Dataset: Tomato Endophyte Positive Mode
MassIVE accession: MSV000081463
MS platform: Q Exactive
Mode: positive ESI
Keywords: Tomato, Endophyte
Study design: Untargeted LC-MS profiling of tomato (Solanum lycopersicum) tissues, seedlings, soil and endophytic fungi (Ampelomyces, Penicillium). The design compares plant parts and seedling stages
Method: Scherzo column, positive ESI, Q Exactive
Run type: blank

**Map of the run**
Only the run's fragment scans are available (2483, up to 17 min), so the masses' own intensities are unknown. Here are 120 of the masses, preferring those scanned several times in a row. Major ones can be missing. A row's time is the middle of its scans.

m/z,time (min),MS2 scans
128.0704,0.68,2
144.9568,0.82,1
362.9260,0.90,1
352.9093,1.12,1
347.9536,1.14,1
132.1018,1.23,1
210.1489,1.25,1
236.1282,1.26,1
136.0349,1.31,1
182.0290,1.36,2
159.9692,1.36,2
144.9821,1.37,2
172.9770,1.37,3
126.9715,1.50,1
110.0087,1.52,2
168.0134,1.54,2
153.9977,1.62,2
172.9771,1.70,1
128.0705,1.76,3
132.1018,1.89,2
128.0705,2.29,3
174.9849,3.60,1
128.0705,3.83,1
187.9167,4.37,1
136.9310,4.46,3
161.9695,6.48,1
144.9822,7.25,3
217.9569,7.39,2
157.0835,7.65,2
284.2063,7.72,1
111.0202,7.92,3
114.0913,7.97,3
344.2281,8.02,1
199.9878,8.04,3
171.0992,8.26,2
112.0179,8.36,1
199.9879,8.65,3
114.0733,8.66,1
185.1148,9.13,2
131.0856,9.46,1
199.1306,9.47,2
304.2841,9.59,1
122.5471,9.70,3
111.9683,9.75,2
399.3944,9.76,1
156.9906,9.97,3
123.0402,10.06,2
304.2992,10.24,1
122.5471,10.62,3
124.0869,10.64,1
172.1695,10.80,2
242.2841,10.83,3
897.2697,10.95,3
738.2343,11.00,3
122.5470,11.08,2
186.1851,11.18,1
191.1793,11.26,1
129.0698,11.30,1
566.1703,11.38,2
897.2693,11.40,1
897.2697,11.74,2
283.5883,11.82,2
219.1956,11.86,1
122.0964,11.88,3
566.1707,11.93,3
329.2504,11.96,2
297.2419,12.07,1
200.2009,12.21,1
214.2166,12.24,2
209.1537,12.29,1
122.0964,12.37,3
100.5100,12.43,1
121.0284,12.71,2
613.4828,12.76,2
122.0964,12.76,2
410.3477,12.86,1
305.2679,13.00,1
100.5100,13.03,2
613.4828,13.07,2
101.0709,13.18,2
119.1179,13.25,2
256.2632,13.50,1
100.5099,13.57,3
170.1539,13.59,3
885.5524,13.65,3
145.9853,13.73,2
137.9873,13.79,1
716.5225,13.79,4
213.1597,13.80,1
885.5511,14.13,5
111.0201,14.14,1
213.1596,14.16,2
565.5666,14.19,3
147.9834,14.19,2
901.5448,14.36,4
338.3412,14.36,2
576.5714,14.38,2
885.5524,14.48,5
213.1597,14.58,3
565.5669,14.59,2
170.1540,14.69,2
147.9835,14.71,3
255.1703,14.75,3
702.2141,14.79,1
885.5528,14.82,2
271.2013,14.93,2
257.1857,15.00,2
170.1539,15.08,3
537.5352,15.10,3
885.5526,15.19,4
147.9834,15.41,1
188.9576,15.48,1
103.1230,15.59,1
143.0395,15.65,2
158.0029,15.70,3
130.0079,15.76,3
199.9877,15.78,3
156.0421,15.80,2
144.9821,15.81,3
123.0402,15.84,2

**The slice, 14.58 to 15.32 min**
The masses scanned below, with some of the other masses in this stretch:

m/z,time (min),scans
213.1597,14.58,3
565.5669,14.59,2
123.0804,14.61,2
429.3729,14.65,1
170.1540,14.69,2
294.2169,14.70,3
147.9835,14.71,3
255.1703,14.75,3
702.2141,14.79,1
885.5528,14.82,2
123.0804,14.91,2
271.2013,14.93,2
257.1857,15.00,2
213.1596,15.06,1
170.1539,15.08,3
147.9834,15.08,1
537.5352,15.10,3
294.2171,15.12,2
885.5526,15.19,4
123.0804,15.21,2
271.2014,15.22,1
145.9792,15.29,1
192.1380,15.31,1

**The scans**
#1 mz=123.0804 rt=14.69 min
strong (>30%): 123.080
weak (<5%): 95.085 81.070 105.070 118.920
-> C8H11O+; most likely C8H10O as [M+H]+. No structure assigned.
Fragment ions:
- 81.070 C6H9+ (loss of C2H2O)
- 95.085 C7H11+ (loss of CO)
- 105.070 C8H9+ (loss of H2O)
- 123.080 precursor

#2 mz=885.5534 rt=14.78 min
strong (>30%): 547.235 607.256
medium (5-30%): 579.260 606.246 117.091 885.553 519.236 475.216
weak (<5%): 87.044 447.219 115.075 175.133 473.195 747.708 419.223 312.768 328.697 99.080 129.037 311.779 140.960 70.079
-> [M+H]+ of C55H72N4O6; a weak lead is Pheophytin-b, C=Cc1c(C)c2cc3nc(c4c5[nH]c(cc6nc(cc1[nH]2)C(C=O)=C6CC)c(C)c5C(=O)C4C(=O)OC)C(CCC(=O)OCC=C(C)CCCC(C)CCCC(C)CCCC(C)C)C3C or something close to it. Likely class: Tetrapyrroles and derivatives.
Fragment ions:
- 87.044 C4H7O2+
- 115.075 C6H11O2+
- 117.091 C6H13O2+
- 175.133 C9H19O3+
- 475.216 C35H27N2+
- 547.235 C33H31N4O4+
- 579.260 C34H35N4O5+
- 606.246 C35H34N4O6+•
- 607.256 C35H35N4O6+
- 885.553 precursor

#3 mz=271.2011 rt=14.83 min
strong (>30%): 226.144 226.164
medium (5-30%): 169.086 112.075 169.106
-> Neutral losses: C2H7N to 226.144. Fragments with one fitting formula: 112.075 C6H10NO+. No confident formula. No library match.

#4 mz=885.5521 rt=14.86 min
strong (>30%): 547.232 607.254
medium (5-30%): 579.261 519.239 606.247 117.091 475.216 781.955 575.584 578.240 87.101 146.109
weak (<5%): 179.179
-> Best ion formula, uncertain: C55H73N4O6+. Likely class: Tetrapyrroles and derivatives.
Fragment ions:
- 117.091 C6H13O2+
- 179.179 C13H23+
- 475.216 C35H27N2+
- 519.239 C32H31N4O3+
- 579.261 C34H35N4O5+
- 607.254 C35H35N4O6+

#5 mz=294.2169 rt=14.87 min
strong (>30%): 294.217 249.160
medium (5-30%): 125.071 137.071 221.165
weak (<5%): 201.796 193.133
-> Neutral losses: C2H7N to 249.160. Fragments with one fitting formula: 137.071 C7H9N2O+, 125.071 C6H9N2O+. Tentative formulas, best first: C16H28N3O2+ 0.35. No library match.

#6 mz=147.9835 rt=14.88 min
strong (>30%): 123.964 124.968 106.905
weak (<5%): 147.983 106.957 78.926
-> Likely inorganic or metal-containing ion.

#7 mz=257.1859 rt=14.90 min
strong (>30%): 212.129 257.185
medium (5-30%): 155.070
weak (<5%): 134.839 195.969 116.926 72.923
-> C13H25N2O3+; most likely C13H24N2O3 as [M+H]+. No structure assigned. A better scan would help confirm this.
Fragment ions:
- 155.070 C8H11O3+
- 212.129 C11H18NO3+ (loss of C2H7N)
- 257.185 precursor

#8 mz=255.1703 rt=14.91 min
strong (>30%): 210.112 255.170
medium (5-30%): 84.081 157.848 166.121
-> C13H23N2O3+; most likely C13H22N2O3 as [M+H]+. No structure assigned.
Fragment ions:
- 84.081 C5H10N+
- 210.112 C11H16NO3+ (loss of C2H7N)
- 255.170 precursor
Possible structures for C13H22N2O3 [M+H]+ (probability):
- CN(C)CC1CCCN1C(=O)C1(C(=O)O)CCC1 12%
- CC(C(=O)O)=C(C)C(=O)N1CCCC1CN(C)C 4%
- N,N-dimethyl-1-(3,4,5-trimethoxyphenyl)ethane-1,2-diamine, COc1cc(C(CN)N(C)C)cc(OC)c1OC 4%
- none of these 80%

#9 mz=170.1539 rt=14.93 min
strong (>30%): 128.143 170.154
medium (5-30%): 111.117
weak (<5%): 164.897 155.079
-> C10H20NO+; most likely C10H19NO as [M+H]+. No structure assigned.
Fragment ions:
- 111.117 C8H15+ (loss of C2H5NO)
- 128.143 C8H18N+ (loss of C2H2O)
- 170.154 precursor

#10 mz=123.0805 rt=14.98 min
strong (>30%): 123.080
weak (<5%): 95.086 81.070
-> C8H11O+; most likely C8H10O as [M+H]+. No structure assigned.
Fragment ions:
- 81.070 C6H9+ (loss of C2H2O)
- 95.086 C7H11+ (loss of CO)
- 123.080 precursor
Possible structures for C8H10O [M+H]+ (probability):
- 2,6-Xylenol, Cc1cccc(C)c1O 17%
- 2,3-dimethylphenol, Cc1cccc(O)c1C 8%
- 3,4-Xylenol, Cc1ccc(O)cc1C 6%
- 2-Phenylethanol, OCCc1ccccc1 5%
- 2,4-dimethylphenol, Cc1ccc(O)c(C)c1 5%
- none of these 59%

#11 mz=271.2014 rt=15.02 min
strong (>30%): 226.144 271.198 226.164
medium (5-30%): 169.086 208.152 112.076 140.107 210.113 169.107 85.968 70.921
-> Neutral losses: C2H7N to 226.144. Fragments with one fitting formula: 140.107 C8H14NO+, 112.076 C6H10NO+. No confident formula. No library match.

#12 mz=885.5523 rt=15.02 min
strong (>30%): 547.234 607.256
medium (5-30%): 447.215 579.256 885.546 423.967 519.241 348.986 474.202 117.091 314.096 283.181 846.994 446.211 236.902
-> [M+H]+ of C55H72N4O6; a weak lead is Pheophytin-b, C=Cc1c(C)c2cc3nc(c4c5[nH]c(cc6nc(cc1[nH]2)C(C=O)=C6CC)c(C)c5C(=O)C4C(=O)OC)C(CCC(=O)OCC=C(C)CCCC(C)CCCC(C)CCCC(C)C)C3C or something close to it.
Fragment ions:
- 117.091 C6H13O2+
- 283.181 C18H23N2O+
- 446.211 C31H28NO2+
- 474.202 C27H28N3O5+
- 547.234 C33H31N4O4+
- 607.256 C35H35N4O6+
- 885.546 precursor

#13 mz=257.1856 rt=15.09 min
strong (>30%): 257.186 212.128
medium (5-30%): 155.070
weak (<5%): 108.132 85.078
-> Best ion formula, uncertain: C13H25N2O3+. A better scan would help confirm this.
Fragment ions:
- 155.070 C8H11O3+
- 212.128 C11H18NO3+ (loss of C2H7N)
- 257.186 precursor

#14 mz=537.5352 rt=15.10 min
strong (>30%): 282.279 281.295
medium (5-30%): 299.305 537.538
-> [M+H]+ of C34H68N2O2; probably N-[2-(hexadecanoylamino)ethyl]hexadecanamide, CCCCCCCCCCCCCCCC(=O)NCCNC(=O)CCCCCCCCCCCCCCC or a near isomer.
Fragment ions:
- 281.295 C18H37N2+
- 282.279 C18H36NO+
- 299.305 C18H39N2O+
- 537.538 precursor

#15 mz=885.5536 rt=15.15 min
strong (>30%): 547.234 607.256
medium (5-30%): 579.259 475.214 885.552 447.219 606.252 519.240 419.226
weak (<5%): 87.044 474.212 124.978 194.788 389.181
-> [M+H]+ of C55H72N4O6; a weak lead is Pheophytin-b, C=Cc1c(C)c2cc3nc(c4c5[nH]c(cc6nc(cc1[nH]2)C(C=O)=C6CC)c(C)c5C(=O)C4C(=O)OC)C(CCC(=O)OCC=C(C)CCCC(C)CCCC(C)CCCC(C)C)C3C or something close to it.
Fragment ions:
- 87.044 C4H7O2+
- 447.219 C29H27N4O+
- 519.240 C32H31N4O3+
- 547.234 C33H31N4O4+
- 579.259 C34H35N4O5+
- 607.256 C35H35N4O6+
- 885.552 precursor

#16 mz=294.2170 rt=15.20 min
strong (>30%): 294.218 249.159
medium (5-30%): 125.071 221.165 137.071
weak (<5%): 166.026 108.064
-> Neutral losses: C2H7N to 249.159. Fragments with one fitting formula: 137.071 C7H9N2O+, 125.071 C6H9N2O+. Tentative formulas, best first: C16H28N3O2+ 0.35. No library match.

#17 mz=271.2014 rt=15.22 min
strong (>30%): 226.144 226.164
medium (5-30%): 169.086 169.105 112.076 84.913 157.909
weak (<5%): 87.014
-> Neutral losses: C2H7N to 226.144. Fragments with one fitting formula: 169.086 C9H13O3+, 112.076 C6H10NO+. No confident formula. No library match.

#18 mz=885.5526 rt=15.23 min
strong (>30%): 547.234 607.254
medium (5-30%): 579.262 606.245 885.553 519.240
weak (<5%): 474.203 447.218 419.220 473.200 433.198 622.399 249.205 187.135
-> [M+H]+ of C55H72N4O6; a weak lead is Pheophytin-b, C=Cc1c(C)c2cc3nc(c4c5[nH]c(cc6nc(cc1[nH]2)C(C=O)=C6CC)c(C)c5C(=O)C4C(=O)OC)C(CCC(=O)OCC=C(C)CCCC(C)CCCC(C)CCCC(C)C)C3C or something close to it.
Fragment ions:
- 474.203 C27H28N3O5+
- 519.240 C32H31N4O3+
- 547.234 C33H31N4O4+
- 606.245 C35H34N4O6+•
- 607.254 C35H35N4O6+
- 885.553 precursor

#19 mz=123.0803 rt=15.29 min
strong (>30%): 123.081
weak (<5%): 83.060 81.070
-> Composition C8H11O+; not identified further. A better scan would help confirm this.

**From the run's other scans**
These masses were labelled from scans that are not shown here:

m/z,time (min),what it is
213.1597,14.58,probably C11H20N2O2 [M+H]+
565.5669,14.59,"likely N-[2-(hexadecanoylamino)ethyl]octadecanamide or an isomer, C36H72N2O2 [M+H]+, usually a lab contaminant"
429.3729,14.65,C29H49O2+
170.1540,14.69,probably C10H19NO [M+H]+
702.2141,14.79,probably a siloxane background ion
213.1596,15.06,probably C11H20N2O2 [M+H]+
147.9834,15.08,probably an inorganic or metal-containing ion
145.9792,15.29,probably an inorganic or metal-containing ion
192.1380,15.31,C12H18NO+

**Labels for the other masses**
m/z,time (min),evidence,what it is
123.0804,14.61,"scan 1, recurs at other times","probably C8H10O [M+H]+ (perhaps background, or a peak's tail)"
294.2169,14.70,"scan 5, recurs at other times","unknown (perhaps background, or a peak's tail)"
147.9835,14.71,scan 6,probably an inorganic or metal-containing ion
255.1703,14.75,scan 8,probably C13H22N2O3 [M+H]+
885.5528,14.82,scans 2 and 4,"tentatively Pheophytin-b or an isomer, C55H72N4O6 [M+H]+"
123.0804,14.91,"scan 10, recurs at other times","probably C8H10O [M+H]+ (perhaps background, or a peak's tail)"
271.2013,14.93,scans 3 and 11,unknown
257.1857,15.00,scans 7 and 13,probably C13H24N2O3 [M+H]+
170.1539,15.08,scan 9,probably C10H19NO [M+H]+
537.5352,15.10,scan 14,"likely N-[2-(hexadecanoylamino)ethyl]hexadecanamide or an isomer, C34H68N2O2 [M+H]+, usually a lab contaminant"
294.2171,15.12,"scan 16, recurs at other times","unknown (perhaps background, or a peak's tail)"
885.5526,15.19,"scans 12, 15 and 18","tentatively Pheophytin-b or an isomer, C55H72N4O6 [M+H]+"
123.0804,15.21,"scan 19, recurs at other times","probably C8H11O+ (perhaps background, or a peak's tail)"
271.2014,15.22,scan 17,unknown